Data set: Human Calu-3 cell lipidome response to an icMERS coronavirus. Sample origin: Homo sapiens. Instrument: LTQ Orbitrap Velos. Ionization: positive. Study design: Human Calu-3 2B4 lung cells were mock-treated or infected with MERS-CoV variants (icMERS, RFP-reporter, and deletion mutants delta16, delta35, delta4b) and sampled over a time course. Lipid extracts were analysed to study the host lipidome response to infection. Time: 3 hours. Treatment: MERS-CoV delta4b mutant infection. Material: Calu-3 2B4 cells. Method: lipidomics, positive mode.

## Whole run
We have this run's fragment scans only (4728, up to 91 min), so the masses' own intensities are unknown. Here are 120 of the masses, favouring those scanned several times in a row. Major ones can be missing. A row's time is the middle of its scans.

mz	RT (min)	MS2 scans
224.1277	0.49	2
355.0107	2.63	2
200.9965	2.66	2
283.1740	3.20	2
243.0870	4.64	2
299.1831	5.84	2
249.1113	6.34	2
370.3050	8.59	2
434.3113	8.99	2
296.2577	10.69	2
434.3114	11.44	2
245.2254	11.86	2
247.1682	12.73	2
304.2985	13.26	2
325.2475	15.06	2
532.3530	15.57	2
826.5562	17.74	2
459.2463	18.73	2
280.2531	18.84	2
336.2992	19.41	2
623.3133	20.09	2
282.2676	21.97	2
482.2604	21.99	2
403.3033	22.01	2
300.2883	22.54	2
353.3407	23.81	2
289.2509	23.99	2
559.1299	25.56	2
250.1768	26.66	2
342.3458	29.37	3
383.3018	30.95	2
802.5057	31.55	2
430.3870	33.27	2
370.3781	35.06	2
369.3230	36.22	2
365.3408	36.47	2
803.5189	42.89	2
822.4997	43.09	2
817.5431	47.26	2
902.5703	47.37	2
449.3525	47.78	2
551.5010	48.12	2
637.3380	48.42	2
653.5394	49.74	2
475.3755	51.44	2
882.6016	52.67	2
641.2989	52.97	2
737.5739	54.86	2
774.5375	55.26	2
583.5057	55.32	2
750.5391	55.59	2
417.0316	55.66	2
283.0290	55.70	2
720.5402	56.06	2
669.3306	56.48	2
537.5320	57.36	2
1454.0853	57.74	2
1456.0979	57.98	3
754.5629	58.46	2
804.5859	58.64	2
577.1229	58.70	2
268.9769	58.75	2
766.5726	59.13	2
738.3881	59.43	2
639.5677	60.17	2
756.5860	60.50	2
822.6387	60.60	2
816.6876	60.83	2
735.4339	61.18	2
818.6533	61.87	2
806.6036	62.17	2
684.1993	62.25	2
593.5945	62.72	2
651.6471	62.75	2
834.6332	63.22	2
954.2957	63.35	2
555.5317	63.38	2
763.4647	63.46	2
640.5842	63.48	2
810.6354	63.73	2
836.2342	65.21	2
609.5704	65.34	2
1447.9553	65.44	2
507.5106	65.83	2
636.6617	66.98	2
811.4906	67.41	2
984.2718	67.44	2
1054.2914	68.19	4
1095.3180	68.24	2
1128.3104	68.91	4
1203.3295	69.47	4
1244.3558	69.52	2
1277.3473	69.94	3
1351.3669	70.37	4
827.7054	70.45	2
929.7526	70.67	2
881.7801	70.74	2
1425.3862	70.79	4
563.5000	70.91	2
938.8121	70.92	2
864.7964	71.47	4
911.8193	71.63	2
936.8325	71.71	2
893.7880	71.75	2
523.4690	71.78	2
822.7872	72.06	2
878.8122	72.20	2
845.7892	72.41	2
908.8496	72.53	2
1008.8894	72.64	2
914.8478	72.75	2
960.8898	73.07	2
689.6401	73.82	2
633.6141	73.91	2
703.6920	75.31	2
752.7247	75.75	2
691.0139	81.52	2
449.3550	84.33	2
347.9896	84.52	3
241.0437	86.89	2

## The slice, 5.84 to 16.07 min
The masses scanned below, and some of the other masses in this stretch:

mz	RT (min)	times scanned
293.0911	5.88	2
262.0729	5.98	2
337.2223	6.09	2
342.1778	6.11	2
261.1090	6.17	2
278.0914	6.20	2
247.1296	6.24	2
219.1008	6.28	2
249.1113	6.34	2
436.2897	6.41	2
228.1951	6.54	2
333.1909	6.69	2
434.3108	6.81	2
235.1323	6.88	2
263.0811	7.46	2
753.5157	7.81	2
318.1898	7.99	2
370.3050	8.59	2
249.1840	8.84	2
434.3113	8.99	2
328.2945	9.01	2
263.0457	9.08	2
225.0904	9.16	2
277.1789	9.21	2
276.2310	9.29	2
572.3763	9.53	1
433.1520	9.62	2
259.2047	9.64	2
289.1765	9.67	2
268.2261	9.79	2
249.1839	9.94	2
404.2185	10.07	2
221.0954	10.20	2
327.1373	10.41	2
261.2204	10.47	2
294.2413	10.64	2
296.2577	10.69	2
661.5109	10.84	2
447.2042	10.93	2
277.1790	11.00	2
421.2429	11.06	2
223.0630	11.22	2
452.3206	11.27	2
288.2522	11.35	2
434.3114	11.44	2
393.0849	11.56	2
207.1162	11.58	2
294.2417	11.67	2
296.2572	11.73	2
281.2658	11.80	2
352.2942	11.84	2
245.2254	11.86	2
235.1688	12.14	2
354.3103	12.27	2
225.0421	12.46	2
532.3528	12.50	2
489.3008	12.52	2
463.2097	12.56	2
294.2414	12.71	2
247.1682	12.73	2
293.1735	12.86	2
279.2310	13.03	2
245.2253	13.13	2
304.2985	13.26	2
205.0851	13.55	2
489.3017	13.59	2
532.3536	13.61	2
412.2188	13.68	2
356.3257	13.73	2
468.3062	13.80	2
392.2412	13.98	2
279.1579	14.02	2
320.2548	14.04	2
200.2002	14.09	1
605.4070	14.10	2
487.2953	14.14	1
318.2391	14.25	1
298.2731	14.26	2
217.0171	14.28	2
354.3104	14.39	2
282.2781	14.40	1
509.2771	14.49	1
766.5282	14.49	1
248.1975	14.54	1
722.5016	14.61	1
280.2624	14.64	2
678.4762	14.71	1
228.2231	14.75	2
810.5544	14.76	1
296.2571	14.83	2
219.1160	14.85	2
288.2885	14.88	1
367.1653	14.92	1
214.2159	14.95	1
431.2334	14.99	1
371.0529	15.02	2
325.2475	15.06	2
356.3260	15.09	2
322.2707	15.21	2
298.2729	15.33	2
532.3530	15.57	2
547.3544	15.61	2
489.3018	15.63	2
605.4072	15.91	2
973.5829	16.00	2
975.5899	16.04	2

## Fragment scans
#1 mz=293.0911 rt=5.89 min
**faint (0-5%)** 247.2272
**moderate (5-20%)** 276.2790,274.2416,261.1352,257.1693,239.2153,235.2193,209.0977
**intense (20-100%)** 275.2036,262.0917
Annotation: Composition C17H13N2O3+; not identified further. This scan alone may not settle the call. Some main peaks are unassigned, so the spectrum may be mixed.

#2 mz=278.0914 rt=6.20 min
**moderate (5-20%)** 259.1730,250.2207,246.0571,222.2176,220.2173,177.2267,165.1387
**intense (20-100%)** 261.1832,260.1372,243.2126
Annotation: Composition C16H12N3O2+; not identified further. This scan alone may not settle the call. Some main peaks are unassigned, so the spectrum may be mixed.

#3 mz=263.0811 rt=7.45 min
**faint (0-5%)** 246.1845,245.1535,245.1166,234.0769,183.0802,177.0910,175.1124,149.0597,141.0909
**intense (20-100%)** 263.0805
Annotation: By mass alone: 141.0909 C8H13O2+.

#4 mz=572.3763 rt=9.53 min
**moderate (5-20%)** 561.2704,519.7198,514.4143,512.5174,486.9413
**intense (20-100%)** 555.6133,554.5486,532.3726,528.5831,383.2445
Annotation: Ion formula probably C30H54NO9+. This ion alone may not settle the call. Some main peaks are unassigned, so the spectrum may be mixed.

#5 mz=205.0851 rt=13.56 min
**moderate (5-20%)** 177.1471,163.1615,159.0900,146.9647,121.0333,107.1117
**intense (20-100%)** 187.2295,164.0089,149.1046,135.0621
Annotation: Ion formula probably C12H13O3+. This scan alone may not settle the call. Some main peaks are unassigned, so the spectrum may be mixed.

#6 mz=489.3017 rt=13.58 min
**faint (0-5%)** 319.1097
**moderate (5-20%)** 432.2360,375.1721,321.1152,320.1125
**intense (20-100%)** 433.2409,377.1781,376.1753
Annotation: Ion formula probably C29H44O4P+. What was isolated is the M+2 isotope of that ion.

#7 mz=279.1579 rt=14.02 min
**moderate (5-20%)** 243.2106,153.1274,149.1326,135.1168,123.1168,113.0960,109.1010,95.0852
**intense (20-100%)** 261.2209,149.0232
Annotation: Ion C16H23O4+, likely [M+H]+ of C16H22O4; structure open. Estimated probability 0.96.
Annotated peaks:
m/z 95.0852 C7H11+
m/z 109.1010 C8H13+
m/z 113.0960 C7H13O+
m/z 123.1168 C9H15+
m/z 135.1168 C10H15+
m/z 149.0232 C8H5O3+
m/z 149.1326 C11H17+
m/z 153.1274 C10H17O+

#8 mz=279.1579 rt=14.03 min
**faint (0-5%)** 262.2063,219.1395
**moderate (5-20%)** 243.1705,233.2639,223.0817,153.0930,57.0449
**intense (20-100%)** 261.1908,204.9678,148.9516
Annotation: Composition C16H23O4+; not identified further. This scan alone may not settle the call. Some main peaks are unassigned, so the spectrum may be mixed.

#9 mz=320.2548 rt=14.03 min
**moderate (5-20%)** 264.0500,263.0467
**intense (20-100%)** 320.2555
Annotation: Composition C18H35NNaO2+; not identified further. This ion alone may not settle the call.

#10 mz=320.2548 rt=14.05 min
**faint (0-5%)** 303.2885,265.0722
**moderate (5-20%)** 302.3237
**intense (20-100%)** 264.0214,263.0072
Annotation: Ion formula probably C20H34NO2+. Some main peaks are unassigned, so the spectrum may be mixed.

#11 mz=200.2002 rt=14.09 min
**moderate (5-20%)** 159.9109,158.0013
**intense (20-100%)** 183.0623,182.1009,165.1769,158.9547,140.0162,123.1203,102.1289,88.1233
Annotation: Ion formula probably C12H26NO+. Some main peaks are unassigned, so the spectrum may be mixed.

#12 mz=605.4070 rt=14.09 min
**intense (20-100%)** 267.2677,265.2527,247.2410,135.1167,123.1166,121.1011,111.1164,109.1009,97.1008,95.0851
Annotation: By mass alone: 135.1167 C10H15+, 123.1166 C9H15+, 121.1011 C9H13+, 111.1164 C8H15+, 109.1009 C8H13+, 97.1008 C7H13+, 95.0851 C7H11+. Ranked ion formulas (unconfirmed): C41H53N2O2+, score 0.15.

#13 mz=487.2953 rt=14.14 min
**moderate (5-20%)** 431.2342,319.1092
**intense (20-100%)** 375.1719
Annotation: [M+H]+ of C29H43O4P; best candidate, uncertain: CC(C)(C)c1cc2c(c(C(C)(C)C)c1)OP(=O)(O)Oc1c(cc(C(C)(C)C)cc1C(C)(C)C)C2. Estimated probability 0.54.
Candidates for C29H43O4P [M+H]+, with the chance of each:
CC(C)(C)c1cc2c(c(C(C)(C)C)c1)OP(=O)(O)Oc1c(cc(C(C)(C)C)cc1C(C)(C)C)C2, p=54%
CC(C)(C)c1ccc2c(C(C)(C)C)c1Cc1c(C(C)(C)C)ccc(c1C(C)(C)C)OP(=O)(O)O2, p=4%
COP1(=O)Oc2c(cc(C(C)(C)C)cc2C(C)(C)C)-c2cc(C(C)(C)C)cc(C(C)(C)C)c2O1, p=4%
CC(C)(C)c1cc2c(c(C(C)(C)C)c1)Cc1c(cc(C(C)(C)C)cc1C(C)(C)C)OP(=O)(O)O2, p=4%
not listed, p=34%
Annotated peaks:
m/z 319.1092 C17H20O4P+
m/z 375.1719 C21H28O4P+
m/z 431.2342 C25H36O4P+ (loss of C4H8)

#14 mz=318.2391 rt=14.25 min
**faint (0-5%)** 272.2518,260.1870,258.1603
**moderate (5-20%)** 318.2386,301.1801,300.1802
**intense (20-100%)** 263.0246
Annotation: Composition C18H33NNaO2+; not identified further. This ion alone may not settle the call. Some main peaks are unassigned, so the spectrum may be mixed.

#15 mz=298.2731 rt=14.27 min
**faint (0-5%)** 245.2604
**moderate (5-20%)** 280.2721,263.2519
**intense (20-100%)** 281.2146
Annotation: Composition C18H36NO2+; not identified further. This scan alone may not settle the call. Some main peaks are unassigned, so the spectrum may be mixed.

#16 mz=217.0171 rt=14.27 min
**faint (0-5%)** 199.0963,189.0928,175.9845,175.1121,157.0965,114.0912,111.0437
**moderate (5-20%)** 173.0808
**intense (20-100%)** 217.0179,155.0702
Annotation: Unassigned.

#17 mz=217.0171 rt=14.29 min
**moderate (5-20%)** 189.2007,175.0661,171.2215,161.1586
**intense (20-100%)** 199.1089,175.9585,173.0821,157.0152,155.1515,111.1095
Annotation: Not annotated.

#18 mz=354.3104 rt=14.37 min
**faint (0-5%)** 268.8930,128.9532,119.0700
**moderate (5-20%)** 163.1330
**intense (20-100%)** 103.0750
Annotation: Reads as siloxane background ion. This scan alone may not settle the call. Estimated probability 0.93.

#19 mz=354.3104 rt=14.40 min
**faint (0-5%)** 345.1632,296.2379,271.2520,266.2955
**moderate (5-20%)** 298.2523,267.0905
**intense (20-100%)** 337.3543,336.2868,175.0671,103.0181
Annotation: Reads as siloxane background ion. This scan alone may not settle the call. Estimated probability 0.93.

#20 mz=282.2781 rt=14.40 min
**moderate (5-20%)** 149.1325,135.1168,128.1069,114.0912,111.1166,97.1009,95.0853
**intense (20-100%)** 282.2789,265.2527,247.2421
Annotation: Tentatively the lipid FA 18:1 amide (C18H35NO, [M+H]+). Estimated probability 0.61.
Annotated peaks:
m/z 95.0853 C7H11+
m/z 97.1009 C7H13+
m/z 111.1166 C8H15+
m/z 114.0912 C6H12NO+
m/z 128.1069 C7H14NO+
m/z 135.1168 C10H15+
m/z 149.1325 C11H17+
m/z 247.2421 C18H31+ (loss of H2O + NH3)
m/z 265.2527 C18H33O+ (loss of NH3)
m/z 282.2789 C18H36NO+ (precursor)

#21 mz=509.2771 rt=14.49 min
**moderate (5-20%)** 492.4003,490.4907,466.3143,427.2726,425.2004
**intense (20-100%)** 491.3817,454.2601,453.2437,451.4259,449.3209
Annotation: Composition C29H43NaO4P+; not identified further. This ion alone may not settle the call.

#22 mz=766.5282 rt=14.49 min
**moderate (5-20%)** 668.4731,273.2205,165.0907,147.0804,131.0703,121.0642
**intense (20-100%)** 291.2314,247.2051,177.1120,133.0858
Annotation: Tentatively CCCCCCCCCc1ccc(OCCOCCOCCOCCOCCOCCOCCOCCOCCOCCOCCOCCO)cc1 or a related isomer (C39H72O13, [M+NH4]+). Estimated probability 0.52.
Candidates for C39H72O13 [M+NH4]+, with the chance of each:
CCCCCCCCCc1ccc(OCCOCCOCCOCCOCCOCCOCCOCCOCCOCCOCCOCCO)cc1, p=36%
CCC(C)CCC(CC)c1ccc(OCCOCCOCCOCCOCCOCCOCCOCCOCCOCCOCCOCCO)cc1, p=4%
CCCCCCC(C)(C)c1ccc(OCCOCCOCCOCCOCCOCCOCCOCCOCCOCCOCCOCCO)cc1, p=3%
not listed, p=57%
Annotated peaks:
m/z 121.0642 C8H9O+
m/z 131.0703 C6H11O3+
m/z 133.0858 C6H13O3+
m/z 147.0804 C10H11O+
m/z 165.0907 C10H13O2+
m/z 177.1120 C8H17O4+
m/z 247.2051 C17H27O+
m/z 273.2205 C19H29O+
m/z 291.2314 C19H31O2+
m/z 668.4731 C37H66NO9+

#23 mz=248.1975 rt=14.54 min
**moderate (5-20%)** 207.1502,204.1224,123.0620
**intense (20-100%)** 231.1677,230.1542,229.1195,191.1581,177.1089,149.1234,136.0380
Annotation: Ion formula probably C14H27NNaO+. This ion alone may not settle the call. Some main peaks are unassigned, so the spectrum may be mixed.

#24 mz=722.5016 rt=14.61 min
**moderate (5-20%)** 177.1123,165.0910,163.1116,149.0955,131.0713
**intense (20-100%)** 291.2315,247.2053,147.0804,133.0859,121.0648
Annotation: Tentatively CCCCCCCCCc1ccc(OCCOCCOCCOCCOCCOCCOCCOCCOCCOCCOCCO)cc1 or a related isomer (C37H68O12, [M+NH4]+). Estimated probability 0.52.
Candidates for C37H68O12 [M+NH4]+, with the chance of each:
CCCCCCCCCc1ccc(OCCOCCOCCOCCOCCOCCOCCOCCOCCOCCOCCO)cc1, p=39%
CCCCCCC(C)(C)c1ccc(OCCOCCOCCOCCOCCOCCOCCOCCOCCOCCOCCO)cc1, p=5%
CCC(C)CCC(CC)c1ccc(OCCOCCOCCOCCOCCOCCOCCOCCOCCOCCOCCO)cc1, p=5%
CCCCCC(C)(CC)c1ccc(OCCOCCOCCOCCOCCOCCOCCOCCOCCOCCOCCO)cc1, p=4%
not listed, p=47%
Annotated peaks:
m/z 121.0648 C8H9O+
m/z 133.0859 C6H13O3+
m/z 147.0804 C10H11O+
m/z 149.0955 C10H13O+
m/z 163.1116 C11H15O+
m/z 165.0910 C10H13O2+
m/z 177.1123 C8H17O4+
m/z 247.2053 C17H27O+
m/z 291.2315 C19H31O2+

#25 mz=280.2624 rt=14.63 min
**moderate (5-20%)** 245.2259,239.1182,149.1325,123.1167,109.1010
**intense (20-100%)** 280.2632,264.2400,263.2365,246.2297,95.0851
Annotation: Ion formula probably C18H34NO+.

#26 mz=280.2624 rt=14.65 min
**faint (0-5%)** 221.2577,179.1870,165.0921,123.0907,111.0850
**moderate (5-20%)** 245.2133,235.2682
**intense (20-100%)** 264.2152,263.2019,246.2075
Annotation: Ion formula probably C18H34NO+. Some main peaks are unassigned, so the spectrum may be mixed.

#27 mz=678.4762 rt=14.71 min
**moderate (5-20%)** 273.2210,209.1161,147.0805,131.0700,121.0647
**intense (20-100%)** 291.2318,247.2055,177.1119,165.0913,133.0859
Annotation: Tentatively CCCCCCCCCc1ccc(OCCOCCOCCOCCOCCOCCOCCOCCOCCOCCO)cc1 or a related isomer (C35H64O11, [M+NH4]+). Estimated probability 0.53.
Candidates for C35H64O11 [M+NH4]+, with the chance of each:
CCCCCCCCCc1ccc(OCCOCCOCCOCCOCCOCCOCCOCCOCCOCCO)cc1, p=34%
CC(C)CC(C)CC(C)c1ccc(OCCOCCOCCOCCOCCOCCOCCOCCOCCOCCO)cc1, p=6%
CCC(C)CCC(CC)c1ccc(OCCOCCOCCOCCOCCOCCOCCOCCOCCOCCO)cc1, p=6%
CCCCCCC(C)(C)c1ccc(OCCOCCOCCOCCOCCOCCOCCOCCOCCOCCO)cc1, p=4%
CC(C)CCCCCCc1ccc(OCCOCCOCCOCCOCCOCCOCCOCCOCCOCCO)cc1, p=3%
not listed, p=47%
Annotated peaks:
m/z 121.0647 C8H9O+
m/z 131.0700 C6H11O3+
m/z 133.0859 C6H13O3+
m/z 147.0805 C10H11O+
m/z 165.0913 C10H13O2+
m/z 177.1119 C8H17O4+
m/z 209.1161 C12H17O3+
m/z 247.2055 C17H27O+
m/z 273.2210 C19H29O+
m/z 291.2318 C19H31O2+

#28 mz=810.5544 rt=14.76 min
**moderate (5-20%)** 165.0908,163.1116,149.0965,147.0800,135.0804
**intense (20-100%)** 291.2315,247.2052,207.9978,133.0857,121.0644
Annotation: Tentatively CCCCCCCCCc1ccc(OCCOCCOCCOCCOCCOCCOCCOCCOCCOCCOCCOCCOCCO)cc1 or a related isomer (C41H76O14, [M+NH4]+). Estimated probability 0.52.
Candidates for C41H76O14 [M+NH4]+, with the chance of each:
CCCCCCCCCc1ccc(OCCOCCOCCOCCOCCOCCOCCOCCOCCOCCOCCOCCOCCO)cc1, p=38%
CCC(C)CCC(CC)c1ccc(OCCOCCOCCOCCOCCOCCOCCOCCOCCOCCOCCOCCOCCO)cc1, p=6%
CCCCCCC(C)(C)c1ccc(OCCOCCOCCOCCOCCOCCOCCOCCOCCOCCOCCOCCOCCO)cc1, p=5%
CCCCCC(C)(CC)c1ccc(OCCOCCOCCOCCOCCOCCOCCOCCOCCOCCOCCOCCOCCO)cc1, p=4%
not listed, p=47%
Annotated peaks:
m/z 121.0644 C8H9O+
m/z 133.0857 C6H13O3+
m/z 135.0804 C9H11O+
m/z 147.0800 C10H11O+
m/z 149.0965 C10H13O+
m/z 163.1116 C11H15O+
m/z 165.0908 C10H13O2+
m/z 247.2052 C17H27O+
m/z 291.2315 C19H31O2+

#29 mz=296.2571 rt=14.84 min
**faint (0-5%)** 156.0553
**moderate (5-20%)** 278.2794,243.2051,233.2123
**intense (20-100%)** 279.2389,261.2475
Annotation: Ion formula probably C18H34NO2+. Some main peaks are unassigned, so the spectrum may be mixed.

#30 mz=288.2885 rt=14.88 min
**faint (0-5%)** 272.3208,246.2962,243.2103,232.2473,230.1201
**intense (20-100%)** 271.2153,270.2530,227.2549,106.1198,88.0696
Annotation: Ion formula probably C17H38NO2+. Some main peaks are unassigned, so the spectrum may be mixed.

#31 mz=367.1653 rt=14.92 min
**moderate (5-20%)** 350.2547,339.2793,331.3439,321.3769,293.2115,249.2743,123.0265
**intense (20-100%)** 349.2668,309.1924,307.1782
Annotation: Ion formula probably C22H19N6+. This scan alone may not settle the call. Some main peaks are unassigned, so the spectrum may be mixed.

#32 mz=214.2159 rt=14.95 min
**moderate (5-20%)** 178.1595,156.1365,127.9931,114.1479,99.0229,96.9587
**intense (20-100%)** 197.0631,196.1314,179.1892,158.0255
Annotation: Ion formula probably C13H28NO+. This scan alone may not settle the call. Some main peaks are unassigned, so the spectrum may be mixed.

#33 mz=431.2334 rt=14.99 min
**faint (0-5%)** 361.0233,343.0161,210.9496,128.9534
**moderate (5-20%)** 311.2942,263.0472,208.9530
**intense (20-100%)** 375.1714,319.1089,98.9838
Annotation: Neutral losses: C4H8 to 375.1714. Ranked ion formulas (unconfirmed): C25H36O4P+, score 0.13.

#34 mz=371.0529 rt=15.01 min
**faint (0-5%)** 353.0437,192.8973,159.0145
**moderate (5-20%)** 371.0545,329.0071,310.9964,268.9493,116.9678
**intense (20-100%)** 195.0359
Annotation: Reads as metal adduct ion. Estimated probability 0.78.

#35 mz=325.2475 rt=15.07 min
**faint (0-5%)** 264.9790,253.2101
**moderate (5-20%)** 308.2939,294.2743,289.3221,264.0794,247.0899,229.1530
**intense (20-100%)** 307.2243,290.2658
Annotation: Ion formula probably C18H33N2O3+. This scan alone may not settle the call. Some main peaks are unassigned, so the spectrum may be mixed.

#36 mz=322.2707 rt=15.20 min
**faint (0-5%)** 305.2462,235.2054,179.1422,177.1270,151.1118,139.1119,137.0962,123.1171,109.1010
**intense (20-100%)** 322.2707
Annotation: Neutral losses: NH3 to 305.2462. By mass alone: 109.1010 C8H13+.

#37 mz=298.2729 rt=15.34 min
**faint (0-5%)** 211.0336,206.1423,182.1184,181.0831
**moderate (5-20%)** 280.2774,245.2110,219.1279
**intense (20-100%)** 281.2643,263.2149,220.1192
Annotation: Ion formula probably C18H36NO2+. Some main peaks are unassigned, so the spectrum may be mixed.

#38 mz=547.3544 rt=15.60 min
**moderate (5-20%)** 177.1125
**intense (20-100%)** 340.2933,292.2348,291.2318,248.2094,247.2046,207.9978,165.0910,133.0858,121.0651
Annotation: By mass alone: 133.0858 C6H13O3+, 121.0651 C8H9O+. Ranked ion formulas (unconfirmed): C31H51N2O4S+, score 0.22.

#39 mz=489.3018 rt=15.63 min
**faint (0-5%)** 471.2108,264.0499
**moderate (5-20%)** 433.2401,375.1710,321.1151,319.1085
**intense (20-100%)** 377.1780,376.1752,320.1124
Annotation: Ion formula probably C29H44O4P+. What was isolated is the M+2 isotope of that ion.

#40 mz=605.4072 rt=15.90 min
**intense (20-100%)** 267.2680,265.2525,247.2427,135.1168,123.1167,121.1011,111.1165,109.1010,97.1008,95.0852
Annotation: By mass alone: 135.1168 C10H15+, 123.1167 C9H15+, 121.1011 C9H13+, 111.1165 C8H15+, 109.1010 C8H13+, 97.1008 C7H13+, 95.0852 C7H11+. Ranked ion formulas (unconfirmed): C41H53N2O2+, score 0.14.

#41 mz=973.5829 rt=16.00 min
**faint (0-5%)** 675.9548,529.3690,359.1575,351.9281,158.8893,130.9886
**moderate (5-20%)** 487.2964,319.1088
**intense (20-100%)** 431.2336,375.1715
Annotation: Ion formula probably C58H87O8P2+. Estimated probability 0.83.
Annotated peaks:
m/z 319.1088 C17H20O4P+
m/z 375.1715 C21H28O4P+

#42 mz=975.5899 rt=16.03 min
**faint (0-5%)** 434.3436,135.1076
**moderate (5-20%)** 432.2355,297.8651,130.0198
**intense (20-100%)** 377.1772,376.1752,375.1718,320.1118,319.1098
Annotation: Ion formula probably C58H87O8P2+. What was isolated is the M+2 isotope of that ion.

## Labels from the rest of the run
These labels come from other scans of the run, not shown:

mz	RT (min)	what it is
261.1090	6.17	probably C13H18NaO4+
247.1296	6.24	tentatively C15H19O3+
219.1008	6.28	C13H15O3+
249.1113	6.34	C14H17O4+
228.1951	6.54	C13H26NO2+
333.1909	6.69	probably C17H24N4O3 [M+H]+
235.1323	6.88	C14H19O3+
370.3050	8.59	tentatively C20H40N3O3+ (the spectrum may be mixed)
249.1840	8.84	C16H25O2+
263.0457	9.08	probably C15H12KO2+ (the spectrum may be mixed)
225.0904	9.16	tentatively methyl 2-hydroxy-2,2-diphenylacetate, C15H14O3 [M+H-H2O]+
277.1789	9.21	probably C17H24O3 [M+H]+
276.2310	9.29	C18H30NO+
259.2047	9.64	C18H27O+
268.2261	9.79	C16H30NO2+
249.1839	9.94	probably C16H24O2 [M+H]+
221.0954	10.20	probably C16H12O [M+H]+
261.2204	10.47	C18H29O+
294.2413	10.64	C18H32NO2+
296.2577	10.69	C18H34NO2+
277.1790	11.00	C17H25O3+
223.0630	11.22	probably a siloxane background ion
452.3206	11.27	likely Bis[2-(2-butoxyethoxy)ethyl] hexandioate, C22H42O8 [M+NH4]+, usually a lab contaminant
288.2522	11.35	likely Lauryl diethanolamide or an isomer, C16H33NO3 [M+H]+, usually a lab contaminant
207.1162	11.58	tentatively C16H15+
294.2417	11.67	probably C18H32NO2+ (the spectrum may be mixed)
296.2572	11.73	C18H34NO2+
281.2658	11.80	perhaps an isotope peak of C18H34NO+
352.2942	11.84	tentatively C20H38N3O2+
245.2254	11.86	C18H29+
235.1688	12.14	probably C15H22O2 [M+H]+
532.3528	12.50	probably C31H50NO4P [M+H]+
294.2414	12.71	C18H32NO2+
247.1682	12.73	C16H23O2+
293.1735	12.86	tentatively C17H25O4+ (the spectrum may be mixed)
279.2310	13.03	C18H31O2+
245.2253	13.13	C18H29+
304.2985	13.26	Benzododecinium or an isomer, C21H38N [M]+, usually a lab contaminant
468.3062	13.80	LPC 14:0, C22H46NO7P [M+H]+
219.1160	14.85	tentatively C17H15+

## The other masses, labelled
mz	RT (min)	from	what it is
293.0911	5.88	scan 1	probably C17H13N2O3+ (the spectrum may be mixed)
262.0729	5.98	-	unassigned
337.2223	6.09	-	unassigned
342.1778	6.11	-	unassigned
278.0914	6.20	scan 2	probably C16H12N3O2+ (the spectrum may be mixed)
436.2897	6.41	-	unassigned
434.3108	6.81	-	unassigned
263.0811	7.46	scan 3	unassigned
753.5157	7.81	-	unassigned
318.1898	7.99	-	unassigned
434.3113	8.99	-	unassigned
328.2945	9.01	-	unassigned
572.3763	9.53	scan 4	tentatively C30H54NO9+ (the spectrum may be mixed)
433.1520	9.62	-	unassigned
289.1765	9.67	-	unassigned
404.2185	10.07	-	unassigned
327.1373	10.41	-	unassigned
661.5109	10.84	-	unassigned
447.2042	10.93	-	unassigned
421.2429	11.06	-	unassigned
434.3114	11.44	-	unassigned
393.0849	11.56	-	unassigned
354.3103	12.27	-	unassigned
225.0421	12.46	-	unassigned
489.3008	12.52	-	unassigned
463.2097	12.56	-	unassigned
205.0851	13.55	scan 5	tentatively C12H13O3+ (the spectrum may be mixed)
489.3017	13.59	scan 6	perhaps an isotope peak of C29H44O4P+
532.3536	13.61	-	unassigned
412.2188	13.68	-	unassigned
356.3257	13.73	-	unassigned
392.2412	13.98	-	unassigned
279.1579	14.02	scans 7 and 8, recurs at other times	probably C16H22O4 [M+H]+ (perhaps background, or a peak's tail)
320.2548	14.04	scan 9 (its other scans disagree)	probably C18H35NNaO2+
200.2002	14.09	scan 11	tentatively C12H26NO+ (the spectrum may be mixed)
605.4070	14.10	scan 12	unassigned
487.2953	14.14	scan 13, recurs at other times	tentatively CC(C)(C)c1cc2c(c(C(C)(C)C)c1)OP(=O)(O)Oc1c(cc(C(C)(C)C)cc1C(C)(C)C)C2, C29H43O4P [M+H]+, usually a lab contaminant (perhaps background, or a peak's tail)
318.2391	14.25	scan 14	probably C18H33NNaO2+ (the spectrum may be mixed)
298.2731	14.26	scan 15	probably C18H36NO2+ (the spectrum may be mixed)
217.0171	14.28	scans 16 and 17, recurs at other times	unassigned (perhaps background, or a peak's tail)
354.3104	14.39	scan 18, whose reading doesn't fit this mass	unassigned
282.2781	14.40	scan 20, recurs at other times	tentatively FA 18:1 amide, C18H35NO [M+H]+, usually a lab contaminant (perhaps background, or a peak's tail)
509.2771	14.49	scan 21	probably C29H43NaO4P+
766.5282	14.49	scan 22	tentatively CCCCCCCCCc1ccc(OCCOCCOCCOCCOCCOCCOCCOCCOCCOCCOCCOCCO)cc1 or an isomer, C39H72O13 [M+NH4]+, usually a lab contaminant
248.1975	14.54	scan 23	tentatively C14H27NNaO+ (the spectrum may be mixed)
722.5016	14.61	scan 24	tentatively CCCCCCCCCc1ccc(OCCOCCOCCOCCOCCOCCOCCOCCOCCOCCOCCO)cc1 or an isomer, C37H68O12 [M+NH4]+, usually a lab contaminant
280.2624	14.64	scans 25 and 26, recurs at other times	tentatively C18H34NO+ (perhaps background, or a peak's tail)
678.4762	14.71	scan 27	tentatively CCCCCCCCCc1ccc(OCCOCCOCCOCCOCCOCCOCCOCCOCCOCCO)cc1 or an isomer, C35H64O11 [M+NH4]+, usually a lab contaminant
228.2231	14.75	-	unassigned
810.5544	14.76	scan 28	tentatively CCCCCCCCCc1ccc(OCCOCCOCCOCCOCCOCCOCCOCCOCCOCCOCCOCCOCCO)cc1 or an isomer, C41H76O14 [M+NH4]+, usually a lab contaminant
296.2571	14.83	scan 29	tentatively C18H34NO2+ (the spectrum may be mixed)
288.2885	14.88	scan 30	tentatively C17H38NO2+ (the spectrum may be mixed)
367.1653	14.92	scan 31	tentatively C22H19N6+ (the spectrum may be mixed)
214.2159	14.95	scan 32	tentatively C13H28NO+ (the spectrum may be mixed)
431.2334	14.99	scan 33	unassigned
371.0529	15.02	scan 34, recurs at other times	probably a metal adduct ion (perhaps background, or a peak's tail)
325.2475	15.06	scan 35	tentatively C18H33N2O3+ (the spectrum may be mixed)
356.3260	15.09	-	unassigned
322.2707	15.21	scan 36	unassigned
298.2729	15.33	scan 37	tentatively C18H36NO2+ (the spectrum may be mixed)
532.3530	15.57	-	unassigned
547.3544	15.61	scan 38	unassigned
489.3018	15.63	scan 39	perhaps an isotope peak of C29H44O4P+
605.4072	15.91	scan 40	unassigned
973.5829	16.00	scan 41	tentatively C58H87O8P2+
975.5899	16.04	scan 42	perhaps an isotope peak of C58H87O8P2+